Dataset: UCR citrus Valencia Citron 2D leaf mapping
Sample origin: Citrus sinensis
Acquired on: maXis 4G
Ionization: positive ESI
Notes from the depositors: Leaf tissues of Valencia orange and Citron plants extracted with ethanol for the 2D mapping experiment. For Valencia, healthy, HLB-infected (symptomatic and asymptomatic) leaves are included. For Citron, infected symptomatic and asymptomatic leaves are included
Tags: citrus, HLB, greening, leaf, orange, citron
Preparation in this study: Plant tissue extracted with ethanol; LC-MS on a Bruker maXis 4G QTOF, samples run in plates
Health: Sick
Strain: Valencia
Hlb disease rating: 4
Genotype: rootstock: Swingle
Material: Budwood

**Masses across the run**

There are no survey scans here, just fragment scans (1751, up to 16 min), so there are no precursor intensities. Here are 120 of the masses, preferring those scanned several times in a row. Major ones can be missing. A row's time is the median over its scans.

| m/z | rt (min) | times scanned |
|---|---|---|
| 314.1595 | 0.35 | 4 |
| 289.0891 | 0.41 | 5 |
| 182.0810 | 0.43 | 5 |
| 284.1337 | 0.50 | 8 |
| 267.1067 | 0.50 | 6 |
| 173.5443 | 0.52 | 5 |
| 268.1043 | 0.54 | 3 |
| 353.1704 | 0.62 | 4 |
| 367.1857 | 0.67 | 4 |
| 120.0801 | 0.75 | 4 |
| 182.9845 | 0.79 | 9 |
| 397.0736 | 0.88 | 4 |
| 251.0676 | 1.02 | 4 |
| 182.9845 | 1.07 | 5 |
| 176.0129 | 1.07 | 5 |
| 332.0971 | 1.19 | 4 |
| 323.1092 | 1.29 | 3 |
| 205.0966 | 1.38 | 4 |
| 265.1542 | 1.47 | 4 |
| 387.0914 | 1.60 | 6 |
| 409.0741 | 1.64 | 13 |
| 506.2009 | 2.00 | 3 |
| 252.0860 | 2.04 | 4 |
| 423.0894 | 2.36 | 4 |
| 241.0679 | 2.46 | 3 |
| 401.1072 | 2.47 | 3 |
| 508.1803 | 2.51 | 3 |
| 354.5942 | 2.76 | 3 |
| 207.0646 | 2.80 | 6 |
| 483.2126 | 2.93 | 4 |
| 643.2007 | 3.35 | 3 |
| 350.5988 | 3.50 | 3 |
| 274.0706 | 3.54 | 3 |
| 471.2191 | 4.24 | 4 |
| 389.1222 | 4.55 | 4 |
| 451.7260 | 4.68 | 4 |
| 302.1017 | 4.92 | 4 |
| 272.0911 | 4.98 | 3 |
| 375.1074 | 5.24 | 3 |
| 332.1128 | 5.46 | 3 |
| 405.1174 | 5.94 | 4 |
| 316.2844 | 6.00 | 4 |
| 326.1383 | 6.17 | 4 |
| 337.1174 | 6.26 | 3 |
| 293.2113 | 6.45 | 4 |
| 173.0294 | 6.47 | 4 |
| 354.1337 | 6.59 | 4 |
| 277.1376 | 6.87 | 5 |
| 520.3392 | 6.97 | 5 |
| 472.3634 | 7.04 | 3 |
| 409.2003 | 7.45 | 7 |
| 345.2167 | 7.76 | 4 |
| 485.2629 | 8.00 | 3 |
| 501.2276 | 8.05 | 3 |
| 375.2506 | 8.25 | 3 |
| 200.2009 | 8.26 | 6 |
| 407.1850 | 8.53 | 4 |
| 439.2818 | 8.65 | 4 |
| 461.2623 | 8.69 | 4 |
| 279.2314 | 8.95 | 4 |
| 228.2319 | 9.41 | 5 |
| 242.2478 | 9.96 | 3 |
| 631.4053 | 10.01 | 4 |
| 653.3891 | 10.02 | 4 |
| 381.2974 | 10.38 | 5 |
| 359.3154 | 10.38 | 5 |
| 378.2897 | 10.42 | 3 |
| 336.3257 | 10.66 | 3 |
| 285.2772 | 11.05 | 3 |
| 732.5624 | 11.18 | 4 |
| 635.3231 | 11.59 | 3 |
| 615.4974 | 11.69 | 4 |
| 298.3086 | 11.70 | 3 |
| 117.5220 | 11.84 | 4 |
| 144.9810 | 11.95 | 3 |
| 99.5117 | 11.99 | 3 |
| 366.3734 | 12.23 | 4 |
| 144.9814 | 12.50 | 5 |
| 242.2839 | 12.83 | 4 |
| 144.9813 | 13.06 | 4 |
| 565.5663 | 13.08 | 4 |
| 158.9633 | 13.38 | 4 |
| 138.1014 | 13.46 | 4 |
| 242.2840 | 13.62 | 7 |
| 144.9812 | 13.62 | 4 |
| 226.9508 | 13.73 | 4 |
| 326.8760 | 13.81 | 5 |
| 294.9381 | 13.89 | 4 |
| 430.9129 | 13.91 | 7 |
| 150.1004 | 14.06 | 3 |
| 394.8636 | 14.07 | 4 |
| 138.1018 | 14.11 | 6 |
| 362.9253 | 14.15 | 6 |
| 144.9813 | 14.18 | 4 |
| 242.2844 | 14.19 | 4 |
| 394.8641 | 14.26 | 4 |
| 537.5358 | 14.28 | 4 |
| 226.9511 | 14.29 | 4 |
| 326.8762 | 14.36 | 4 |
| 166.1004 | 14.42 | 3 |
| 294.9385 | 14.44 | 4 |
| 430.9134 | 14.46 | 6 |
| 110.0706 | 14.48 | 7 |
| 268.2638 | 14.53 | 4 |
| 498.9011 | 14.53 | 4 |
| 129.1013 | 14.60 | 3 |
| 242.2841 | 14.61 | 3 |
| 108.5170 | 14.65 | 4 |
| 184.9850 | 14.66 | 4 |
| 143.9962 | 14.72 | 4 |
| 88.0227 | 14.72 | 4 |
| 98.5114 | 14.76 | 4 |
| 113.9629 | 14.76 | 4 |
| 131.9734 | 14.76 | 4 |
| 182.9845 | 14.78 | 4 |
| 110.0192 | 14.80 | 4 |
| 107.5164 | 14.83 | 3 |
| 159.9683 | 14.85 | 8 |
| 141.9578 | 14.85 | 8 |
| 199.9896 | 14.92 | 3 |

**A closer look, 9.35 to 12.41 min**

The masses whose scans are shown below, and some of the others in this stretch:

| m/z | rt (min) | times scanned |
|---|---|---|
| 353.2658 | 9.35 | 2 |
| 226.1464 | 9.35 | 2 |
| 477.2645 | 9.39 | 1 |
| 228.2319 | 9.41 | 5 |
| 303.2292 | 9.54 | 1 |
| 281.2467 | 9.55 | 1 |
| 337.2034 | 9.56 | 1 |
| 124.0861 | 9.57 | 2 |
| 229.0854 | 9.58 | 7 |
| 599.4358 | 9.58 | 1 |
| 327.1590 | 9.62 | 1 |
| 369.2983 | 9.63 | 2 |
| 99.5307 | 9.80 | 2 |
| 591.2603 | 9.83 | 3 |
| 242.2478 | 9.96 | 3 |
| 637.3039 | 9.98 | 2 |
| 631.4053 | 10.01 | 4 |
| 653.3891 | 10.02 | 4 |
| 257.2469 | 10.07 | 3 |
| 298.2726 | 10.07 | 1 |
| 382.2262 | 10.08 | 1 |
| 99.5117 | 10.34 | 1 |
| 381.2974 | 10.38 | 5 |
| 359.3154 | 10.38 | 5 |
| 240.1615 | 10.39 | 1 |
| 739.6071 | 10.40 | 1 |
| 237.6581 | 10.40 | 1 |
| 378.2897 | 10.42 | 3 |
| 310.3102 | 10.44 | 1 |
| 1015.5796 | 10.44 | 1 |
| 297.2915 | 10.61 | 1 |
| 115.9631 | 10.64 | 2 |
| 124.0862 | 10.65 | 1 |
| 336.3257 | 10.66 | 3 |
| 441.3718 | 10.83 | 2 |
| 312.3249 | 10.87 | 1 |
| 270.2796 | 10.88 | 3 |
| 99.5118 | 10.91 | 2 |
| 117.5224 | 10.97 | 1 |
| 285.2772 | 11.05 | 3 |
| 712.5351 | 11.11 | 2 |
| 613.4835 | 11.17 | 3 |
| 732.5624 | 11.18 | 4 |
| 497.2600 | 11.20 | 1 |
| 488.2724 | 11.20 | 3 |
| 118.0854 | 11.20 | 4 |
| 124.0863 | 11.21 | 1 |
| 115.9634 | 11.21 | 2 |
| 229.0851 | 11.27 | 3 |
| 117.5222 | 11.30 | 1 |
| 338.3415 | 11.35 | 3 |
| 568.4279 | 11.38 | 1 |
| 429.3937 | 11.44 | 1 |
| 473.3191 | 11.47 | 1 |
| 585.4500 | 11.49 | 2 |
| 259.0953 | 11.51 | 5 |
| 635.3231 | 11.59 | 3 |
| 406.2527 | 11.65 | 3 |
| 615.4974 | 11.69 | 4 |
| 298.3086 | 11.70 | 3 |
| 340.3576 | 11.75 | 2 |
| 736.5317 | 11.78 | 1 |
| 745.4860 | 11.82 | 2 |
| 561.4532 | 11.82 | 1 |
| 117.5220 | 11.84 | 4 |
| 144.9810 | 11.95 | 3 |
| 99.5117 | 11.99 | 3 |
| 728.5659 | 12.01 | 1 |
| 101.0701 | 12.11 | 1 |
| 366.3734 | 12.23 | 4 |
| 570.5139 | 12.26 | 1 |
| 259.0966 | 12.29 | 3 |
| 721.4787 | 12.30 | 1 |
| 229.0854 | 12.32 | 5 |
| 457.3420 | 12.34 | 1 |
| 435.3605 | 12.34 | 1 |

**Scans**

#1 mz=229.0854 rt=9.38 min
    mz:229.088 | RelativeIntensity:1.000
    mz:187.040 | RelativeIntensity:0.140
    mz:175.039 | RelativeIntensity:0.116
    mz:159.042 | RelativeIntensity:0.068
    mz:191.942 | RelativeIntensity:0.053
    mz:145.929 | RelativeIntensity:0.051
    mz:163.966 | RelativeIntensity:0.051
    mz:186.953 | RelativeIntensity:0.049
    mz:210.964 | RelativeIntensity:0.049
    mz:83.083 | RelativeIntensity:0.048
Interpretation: No confident formula. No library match.

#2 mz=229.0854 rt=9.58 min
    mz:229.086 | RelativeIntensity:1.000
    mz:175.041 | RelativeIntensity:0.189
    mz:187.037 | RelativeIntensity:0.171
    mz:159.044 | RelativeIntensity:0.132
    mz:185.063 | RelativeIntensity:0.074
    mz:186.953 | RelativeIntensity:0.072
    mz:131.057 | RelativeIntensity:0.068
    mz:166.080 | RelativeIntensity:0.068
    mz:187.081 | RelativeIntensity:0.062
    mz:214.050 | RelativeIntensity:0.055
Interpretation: C14H13O3+; most likely C14H12O3 as [M+H]+. No structure assigned.

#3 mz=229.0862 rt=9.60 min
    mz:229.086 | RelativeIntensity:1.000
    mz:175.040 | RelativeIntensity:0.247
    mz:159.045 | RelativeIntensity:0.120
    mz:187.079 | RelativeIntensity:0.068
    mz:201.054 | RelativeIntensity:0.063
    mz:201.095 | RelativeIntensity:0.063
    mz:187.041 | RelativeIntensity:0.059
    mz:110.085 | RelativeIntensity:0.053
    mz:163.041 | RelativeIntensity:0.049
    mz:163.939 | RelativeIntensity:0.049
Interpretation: Composition C14H13O3+; not identified further.

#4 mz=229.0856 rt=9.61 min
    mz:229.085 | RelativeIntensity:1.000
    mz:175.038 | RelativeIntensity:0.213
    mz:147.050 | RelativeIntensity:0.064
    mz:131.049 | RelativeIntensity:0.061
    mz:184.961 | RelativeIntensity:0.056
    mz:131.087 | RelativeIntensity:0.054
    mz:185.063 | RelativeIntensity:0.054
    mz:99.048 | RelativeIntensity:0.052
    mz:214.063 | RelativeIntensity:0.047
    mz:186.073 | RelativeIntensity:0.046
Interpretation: Tentative composition C14H13O3+.

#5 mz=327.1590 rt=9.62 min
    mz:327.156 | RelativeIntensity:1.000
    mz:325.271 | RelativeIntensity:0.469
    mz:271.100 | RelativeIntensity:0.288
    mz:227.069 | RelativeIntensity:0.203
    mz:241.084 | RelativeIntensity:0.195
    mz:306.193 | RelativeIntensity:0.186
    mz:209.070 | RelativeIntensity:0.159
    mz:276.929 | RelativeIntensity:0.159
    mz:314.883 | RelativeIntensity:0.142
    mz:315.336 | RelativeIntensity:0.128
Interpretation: Tentative composition C20H23O4+. This scan alone may not settle the call. Much of the strong signal is not assigned to this ion.

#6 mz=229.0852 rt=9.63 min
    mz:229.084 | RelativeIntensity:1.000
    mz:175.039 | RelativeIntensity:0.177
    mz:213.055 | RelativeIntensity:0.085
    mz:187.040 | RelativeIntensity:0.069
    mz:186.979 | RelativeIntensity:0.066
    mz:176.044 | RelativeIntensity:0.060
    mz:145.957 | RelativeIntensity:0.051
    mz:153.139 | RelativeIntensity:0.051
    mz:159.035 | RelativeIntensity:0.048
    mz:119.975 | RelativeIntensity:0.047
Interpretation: Tentative composition C14H13O3+.

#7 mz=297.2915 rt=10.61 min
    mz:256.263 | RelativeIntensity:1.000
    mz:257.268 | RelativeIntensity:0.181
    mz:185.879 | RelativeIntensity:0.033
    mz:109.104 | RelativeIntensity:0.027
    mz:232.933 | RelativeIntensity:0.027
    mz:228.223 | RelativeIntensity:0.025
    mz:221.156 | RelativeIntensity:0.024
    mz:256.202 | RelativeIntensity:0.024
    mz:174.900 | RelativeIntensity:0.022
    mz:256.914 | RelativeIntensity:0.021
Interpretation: Tentative composition C18H37N2O+. This scan alone may not settle the call. Estimated probability 0.69.
Peaks: 256.263 C16H34NO+ (loss of C2H3N)

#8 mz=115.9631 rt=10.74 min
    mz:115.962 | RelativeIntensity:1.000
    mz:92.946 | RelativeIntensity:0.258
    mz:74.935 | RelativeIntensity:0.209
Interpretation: Reads as inorganic or metal-containing ion. This scan alone may not settle the call. Estimated probability 0.76.

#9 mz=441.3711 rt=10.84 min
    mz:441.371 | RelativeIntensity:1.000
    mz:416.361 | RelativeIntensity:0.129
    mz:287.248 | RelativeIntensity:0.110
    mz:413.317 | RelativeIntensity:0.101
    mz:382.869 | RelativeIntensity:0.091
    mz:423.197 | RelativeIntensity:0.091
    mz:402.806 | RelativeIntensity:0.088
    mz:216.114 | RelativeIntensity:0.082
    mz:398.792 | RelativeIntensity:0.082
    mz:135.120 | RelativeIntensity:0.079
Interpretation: Tentative composition C30H49O2+. This scan alone may not settle the call.

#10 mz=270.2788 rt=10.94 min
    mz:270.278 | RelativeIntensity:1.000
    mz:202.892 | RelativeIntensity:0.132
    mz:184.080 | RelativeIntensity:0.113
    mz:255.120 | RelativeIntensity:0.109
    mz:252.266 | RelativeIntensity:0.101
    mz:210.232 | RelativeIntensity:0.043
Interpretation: Tentative composition C17H36NO+.

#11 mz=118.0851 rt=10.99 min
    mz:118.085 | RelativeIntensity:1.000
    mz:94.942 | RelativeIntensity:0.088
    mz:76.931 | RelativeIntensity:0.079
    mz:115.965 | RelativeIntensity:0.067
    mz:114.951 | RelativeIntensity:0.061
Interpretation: Tentative composition C5H12NO2+. This scan alone may not settle the call.

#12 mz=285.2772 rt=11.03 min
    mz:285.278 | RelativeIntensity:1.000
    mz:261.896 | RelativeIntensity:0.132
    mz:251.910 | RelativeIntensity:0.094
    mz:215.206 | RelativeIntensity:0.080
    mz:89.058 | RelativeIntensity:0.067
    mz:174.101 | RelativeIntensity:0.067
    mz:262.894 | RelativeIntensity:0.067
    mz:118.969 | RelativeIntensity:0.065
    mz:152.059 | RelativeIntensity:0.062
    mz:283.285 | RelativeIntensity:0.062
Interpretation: Tentative composition C18H37O2+. This scan alone may not settle the call.

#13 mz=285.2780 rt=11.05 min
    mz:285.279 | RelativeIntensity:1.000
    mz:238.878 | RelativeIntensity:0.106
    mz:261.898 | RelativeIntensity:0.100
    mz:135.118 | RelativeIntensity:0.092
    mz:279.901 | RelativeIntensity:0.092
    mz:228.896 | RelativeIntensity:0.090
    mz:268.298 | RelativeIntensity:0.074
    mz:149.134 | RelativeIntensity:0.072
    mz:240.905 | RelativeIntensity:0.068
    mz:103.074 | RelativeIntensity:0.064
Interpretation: Tentative composition C18H37O2+. This scan alone may not settle the call.

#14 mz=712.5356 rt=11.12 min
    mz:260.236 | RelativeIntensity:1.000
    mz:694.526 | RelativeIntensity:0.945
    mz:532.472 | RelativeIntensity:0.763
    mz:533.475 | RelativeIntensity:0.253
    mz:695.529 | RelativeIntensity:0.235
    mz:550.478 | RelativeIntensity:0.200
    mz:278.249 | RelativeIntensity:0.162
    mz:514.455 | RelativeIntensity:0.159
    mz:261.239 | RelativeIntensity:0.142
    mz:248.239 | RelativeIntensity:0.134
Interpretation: A weak lead: HexCer 34:3;O3, C40H73NO9, [M+H]+. Estimated probability 0.66.
Peaks: 248.239 C17H30N+; 260.236 C18H30N+; 278.249 C18H32NO+; 532.472 C34H62NO3+; 550.478 C34H64NO4+; 694.526 C40H72NO8+ (loss of H2O)

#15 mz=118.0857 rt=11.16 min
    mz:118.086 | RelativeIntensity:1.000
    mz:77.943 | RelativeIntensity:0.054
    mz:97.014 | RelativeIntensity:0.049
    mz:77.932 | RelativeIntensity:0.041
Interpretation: Tentative composition C5H12NO2+.

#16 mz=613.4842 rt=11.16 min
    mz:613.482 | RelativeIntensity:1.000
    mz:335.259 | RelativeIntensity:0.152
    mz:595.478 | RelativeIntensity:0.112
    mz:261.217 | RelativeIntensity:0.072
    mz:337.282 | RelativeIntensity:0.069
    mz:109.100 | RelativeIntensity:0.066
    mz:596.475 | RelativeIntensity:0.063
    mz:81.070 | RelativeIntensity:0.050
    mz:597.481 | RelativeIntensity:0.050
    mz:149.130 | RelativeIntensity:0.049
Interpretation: Tentative composition C39H65O5+.

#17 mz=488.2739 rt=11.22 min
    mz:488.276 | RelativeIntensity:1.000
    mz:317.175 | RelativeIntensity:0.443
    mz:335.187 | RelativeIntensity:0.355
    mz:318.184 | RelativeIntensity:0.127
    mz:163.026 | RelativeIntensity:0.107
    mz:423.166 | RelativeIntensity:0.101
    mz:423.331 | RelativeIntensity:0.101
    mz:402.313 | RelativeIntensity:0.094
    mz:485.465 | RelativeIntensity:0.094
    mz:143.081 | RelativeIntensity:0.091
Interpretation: No confident formula. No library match.

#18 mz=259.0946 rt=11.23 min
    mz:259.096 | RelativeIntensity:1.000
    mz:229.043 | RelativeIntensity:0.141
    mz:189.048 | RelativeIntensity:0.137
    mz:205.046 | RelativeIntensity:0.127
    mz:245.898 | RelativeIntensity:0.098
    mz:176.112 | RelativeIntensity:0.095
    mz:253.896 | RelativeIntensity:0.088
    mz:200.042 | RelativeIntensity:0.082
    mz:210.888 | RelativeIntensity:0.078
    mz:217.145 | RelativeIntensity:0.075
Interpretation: Tentative composition C15H15O4+. This scan alone may not settle the call.

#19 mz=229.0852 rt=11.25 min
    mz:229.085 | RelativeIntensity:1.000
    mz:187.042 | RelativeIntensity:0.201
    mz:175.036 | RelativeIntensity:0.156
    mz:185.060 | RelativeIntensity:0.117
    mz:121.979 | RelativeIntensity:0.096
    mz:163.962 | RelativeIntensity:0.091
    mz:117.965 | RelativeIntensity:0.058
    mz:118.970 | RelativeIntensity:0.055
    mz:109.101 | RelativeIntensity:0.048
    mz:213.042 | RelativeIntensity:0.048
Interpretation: Composition C14H13O3+; not identified further. This scan alone may not settle the call.

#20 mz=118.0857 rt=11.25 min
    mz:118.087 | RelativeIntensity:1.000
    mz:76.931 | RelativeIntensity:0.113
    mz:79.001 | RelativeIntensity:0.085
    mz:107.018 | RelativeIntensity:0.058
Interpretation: Tentative composition C5H12NO2+.

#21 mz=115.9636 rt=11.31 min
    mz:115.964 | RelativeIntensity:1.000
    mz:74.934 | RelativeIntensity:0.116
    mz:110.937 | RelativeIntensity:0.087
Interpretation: Reads as inorganic or metal-containing ion. This scan alone may not settle the call. Estimated probability 0.78.

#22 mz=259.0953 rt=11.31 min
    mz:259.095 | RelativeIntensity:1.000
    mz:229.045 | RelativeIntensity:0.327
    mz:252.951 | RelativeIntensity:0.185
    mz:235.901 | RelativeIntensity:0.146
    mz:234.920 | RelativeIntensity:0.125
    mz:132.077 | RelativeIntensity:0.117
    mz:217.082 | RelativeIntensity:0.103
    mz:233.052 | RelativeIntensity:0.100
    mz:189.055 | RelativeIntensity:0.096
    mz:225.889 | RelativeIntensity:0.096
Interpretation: Composition C15H15O4+; not identified further. This scan alone may not settle the call.

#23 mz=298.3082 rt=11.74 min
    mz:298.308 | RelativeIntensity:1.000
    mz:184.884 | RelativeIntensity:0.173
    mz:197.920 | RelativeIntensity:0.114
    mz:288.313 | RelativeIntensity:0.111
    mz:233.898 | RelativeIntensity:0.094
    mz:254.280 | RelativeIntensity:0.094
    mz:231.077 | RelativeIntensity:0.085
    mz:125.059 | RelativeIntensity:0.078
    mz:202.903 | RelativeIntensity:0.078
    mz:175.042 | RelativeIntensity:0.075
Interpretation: Tentative composition C19H40NO+. This scan alone may not settle the call.

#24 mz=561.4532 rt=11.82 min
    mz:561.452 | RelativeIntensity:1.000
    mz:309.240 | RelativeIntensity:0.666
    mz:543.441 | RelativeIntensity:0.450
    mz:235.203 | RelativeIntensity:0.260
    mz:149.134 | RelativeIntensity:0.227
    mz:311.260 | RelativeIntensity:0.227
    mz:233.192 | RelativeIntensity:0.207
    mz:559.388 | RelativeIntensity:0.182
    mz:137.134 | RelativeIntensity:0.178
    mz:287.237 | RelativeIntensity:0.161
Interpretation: Tentative composition C35H61O5+.

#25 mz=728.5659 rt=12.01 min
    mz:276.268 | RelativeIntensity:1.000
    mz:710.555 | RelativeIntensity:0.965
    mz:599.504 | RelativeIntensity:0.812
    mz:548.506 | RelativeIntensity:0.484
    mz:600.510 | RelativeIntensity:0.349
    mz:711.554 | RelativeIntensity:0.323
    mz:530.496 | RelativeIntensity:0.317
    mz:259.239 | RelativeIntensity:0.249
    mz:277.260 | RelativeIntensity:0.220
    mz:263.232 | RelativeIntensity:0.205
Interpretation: Tentative composition C41H78NO9+. Estimated probability 0.89. Class: Sphingolipids.
Peaks: 276.268 C19H34N+; 530.496 C35H64NO2+; 548.506 C35H66NO3+; 599.504 C39H67O4+; 710.555 C41H76NO8+ (loss of H2O)

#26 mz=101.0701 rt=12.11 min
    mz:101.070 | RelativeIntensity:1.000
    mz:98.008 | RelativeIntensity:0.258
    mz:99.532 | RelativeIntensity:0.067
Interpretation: Tentative composition C4H9N2O+. This scan alone may not settle the call.

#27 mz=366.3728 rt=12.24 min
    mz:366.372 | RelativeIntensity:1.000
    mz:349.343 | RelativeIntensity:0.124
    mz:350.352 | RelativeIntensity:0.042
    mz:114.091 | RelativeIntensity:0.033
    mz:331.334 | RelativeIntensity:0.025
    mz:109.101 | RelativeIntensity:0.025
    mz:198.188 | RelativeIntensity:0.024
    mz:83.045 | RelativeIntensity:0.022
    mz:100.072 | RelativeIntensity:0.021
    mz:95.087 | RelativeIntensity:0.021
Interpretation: Tentative composition C24H48NO+. Estimated probability 0.70.
Peaks: 95.087 C7H11+; 109.101 C8H13+; 114.091 C6H12NO+; 331.334 C24H43+ (loss of H2O + NH3); 349.343 C24H45O+ (loss of NH3); 366.372 C24H48NO+ precursor

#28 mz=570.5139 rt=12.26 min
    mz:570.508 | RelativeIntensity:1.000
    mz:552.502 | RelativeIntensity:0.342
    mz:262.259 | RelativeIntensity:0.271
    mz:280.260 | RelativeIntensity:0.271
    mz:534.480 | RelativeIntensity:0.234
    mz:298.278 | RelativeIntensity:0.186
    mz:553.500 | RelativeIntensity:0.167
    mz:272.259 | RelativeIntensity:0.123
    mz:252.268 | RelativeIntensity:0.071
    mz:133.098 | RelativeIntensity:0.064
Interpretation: Tentative composition C34H68NO5+. This scan alone may not settle the call.

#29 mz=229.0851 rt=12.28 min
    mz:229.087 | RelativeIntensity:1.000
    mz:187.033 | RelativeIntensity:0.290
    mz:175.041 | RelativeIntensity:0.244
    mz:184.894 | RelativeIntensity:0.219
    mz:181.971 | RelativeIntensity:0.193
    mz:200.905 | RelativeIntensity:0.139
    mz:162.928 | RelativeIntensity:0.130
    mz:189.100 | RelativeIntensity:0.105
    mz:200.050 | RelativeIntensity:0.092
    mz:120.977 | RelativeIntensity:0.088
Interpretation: Tentative composition C14H13O3+. This scan alone may not settle the call.

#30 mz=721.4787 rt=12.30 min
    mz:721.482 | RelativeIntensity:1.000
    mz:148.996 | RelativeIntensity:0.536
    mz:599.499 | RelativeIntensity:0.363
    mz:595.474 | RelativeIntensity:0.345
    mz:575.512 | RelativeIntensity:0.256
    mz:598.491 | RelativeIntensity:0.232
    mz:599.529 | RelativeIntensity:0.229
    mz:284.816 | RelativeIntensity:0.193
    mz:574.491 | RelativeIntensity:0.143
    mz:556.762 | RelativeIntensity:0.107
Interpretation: Tentative composition C39H71NaO8P+. This ion alone may not settle the call.

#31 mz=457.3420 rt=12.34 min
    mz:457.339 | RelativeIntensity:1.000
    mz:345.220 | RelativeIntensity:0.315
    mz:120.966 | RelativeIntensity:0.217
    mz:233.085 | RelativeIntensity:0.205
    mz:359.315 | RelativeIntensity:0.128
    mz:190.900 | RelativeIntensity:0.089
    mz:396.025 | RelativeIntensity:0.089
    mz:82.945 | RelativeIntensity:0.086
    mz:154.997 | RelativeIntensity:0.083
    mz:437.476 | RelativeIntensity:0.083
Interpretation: Tentative composition C24H51NaO4P+.

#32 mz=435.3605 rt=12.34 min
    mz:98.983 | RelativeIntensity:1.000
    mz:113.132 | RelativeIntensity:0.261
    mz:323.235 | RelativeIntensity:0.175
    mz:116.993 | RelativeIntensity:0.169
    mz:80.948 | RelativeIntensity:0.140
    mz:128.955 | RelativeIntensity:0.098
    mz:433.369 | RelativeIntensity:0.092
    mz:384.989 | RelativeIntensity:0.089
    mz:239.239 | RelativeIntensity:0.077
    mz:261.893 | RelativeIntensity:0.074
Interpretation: C24H52O4P+; most likely C24H51O4P as [M+H]+. No structure assigned. Estimated probability 0.79. Class: Organic phosphoric acids and derivatives.
Chance of each structure for C24H51O4P [M+H]+: Tris(2-ethylhexyl)phosphate, CCCCC(CC)COP(=O)(OCC(CC)CCCC)OCC(CC)CCCC: 0.34; none of these: 0.66
Peaks: 98.983 H4O4P+; 113.132 C8H17+; 239.239 C16H31O+; 323.235 C16H36O4P+

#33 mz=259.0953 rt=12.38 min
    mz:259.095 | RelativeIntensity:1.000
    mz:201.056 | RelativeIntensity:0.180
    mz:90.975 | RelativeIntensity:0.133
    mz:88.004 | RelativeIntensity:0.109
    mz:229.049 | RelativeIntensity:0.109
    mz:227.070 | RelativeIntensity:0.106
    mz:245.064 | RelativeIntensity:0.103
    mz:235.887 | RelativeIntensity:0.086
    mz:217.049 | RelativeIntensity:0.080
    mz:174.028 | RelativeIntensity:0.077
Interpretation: Composition C15H15O4+; not identified further. This scan alone may not settle the call.

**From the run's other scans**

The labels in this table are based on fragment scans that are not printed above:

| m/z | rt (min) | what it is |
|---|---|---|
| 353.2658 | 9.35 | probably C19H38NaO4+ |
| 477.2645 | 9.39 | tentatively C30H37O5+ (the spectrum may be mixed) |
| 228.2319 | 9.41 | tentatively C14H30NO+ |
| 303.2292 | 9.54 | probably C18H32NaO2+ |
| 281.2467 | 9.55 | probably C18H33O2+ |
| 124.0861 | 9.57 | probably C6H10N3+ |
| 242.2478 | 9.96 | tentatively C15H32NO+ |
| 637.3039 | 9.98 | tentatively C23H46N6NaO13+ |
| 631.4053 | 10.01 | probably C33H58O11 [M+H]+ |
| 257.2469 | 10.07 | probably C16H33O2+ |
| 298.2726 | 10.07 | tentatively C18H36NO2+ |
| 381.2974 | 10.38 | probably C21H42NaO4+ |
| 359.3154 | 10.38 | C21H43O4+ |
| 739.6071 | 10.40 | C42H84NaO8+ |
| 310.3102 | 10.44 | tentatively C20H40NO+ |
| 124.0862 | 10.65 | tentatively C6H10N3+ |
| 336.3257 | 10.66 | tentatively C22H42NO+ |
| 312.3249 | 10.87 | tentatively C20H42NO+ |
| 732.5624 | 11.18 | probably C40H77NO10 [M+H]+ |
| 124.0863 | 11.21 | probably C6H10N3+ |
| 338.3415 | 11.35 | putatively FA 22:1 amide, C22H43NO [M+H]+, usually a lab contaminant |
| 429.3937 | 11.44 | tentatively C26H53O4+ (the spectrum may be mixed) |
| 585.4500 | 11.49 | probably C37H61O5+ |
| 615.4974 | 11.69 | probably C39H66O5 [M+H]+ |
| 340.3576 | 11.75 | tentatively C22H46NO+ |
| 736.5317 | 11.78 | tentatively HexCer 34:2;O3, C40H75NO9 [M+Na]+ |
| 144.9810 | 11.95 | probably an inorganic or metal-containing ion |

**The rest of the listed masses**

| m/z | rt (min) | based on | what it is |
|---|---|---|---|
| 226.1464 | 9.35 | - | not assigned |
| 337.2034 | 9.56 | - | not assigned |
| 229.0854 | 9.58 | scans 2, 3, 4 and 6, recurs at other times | probably C14H12O3 [M+H]+ (perhaps background, or a peak's tail) |
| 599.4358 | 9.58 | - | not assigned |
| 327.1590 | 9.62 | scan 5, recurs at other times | tentatively C20H23O4+ (the spectrum may be mixed) (perhaps background, or a peak's tail) |
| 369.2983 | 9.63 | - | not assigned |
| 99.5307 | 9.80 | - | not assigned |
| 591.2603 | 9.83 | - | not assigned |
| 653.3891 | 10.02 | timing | probably [M+Na]+ of the molecule that gives 631.4053 (C33H58O11) |
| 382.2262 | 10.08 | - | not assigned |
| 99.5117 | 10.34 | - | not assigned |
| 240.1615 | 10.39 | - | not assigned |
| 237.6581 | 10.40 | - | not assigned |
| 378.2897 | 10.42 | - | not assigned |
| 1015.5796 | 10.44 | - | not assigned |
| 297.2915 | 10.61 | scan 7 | tentatively C18H37N2O+ |
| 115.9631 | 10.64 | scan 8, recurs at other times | probably an inorganic or metal-containing ion (perhaps background, or a peak's tail) |
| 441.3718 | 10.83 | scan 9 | tentatively C30H49O2+ |
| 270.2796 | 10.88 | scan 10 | tentatively C17H36NO+ |
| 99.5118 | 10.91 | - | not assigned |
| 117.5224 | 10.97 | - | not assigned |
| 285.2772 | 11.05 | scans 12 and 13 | tentatively C18H37O2+ |
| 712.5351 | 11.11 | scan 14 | tentatively HexCer 34:3;O3, C40H73NO9 [M+H]+ |
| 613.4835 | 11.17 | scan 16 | tentatively C39H65O5+ |
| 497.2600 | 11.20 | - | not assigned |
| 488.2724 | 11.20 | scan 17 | not assigned |
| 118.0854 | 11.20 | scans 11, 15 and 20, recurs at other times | tentatively C5H12NO2+ (perhaps background, or a peak's tail) |
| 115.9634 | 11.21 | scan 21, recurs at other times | probably an inorganic or metal-containing ion (perhaps background, or a peak's tail) |
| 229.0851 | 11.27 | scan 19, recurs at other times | probably C14H13O3+ (perhaps background, or a peak's tail) |
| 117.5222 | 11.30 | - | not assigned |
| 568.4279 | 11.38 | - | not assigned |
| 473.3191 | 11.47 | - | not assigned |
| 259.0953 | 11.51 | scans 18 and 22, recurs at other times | tentatively C15H15O4+ (perhaps background, or a peak's tail) |
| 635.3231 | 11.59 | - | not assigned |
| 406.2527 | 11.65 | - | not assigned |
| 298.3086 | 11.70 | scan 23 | tentatively C19H40NO+ |
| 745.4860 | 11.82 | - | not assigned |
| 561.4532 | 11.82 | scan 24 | tentatively C35H61O5+ |
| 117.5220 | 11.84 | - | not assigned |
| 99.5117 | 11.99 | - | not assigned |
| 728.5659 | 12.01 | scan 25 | tentatively C41H78NO9+ |
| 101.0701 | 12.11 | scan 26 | tentatively C4H9N2O+ |
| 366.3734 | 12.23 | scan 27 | tentatively C24H48NO+ |
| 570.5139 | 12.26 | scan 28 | tentatively C34H68NO5+ |
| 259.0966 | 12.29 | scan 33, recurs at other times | probably C15H15O4+ (perhaps background, or a peak's tail) |
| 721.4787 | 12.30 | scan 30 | tentatively C39H71NaO8P+ |
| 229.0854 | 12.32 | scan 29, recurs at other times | tentatively C14H13O3+ (perhaps background, or a peak's tail) |
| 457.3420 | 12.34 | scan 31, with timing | probably [M+Na]+ of the molecule that gives 435.3605 (C24H51O4P) |
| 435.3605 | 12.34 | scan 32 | probably C24H51O4P [M+H]+ |

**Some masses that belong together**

- At 10.01 min, 2 masses probably come from one molecule, C33H58O11: 631.4053 [M+H]+ and 653.3891 [M+Na]+.
- At 12.34 min, 2 masses probably come from one molecule, C24H51O4P: 435.3605 [M+H]+ and 457.3420 [M+Na]+.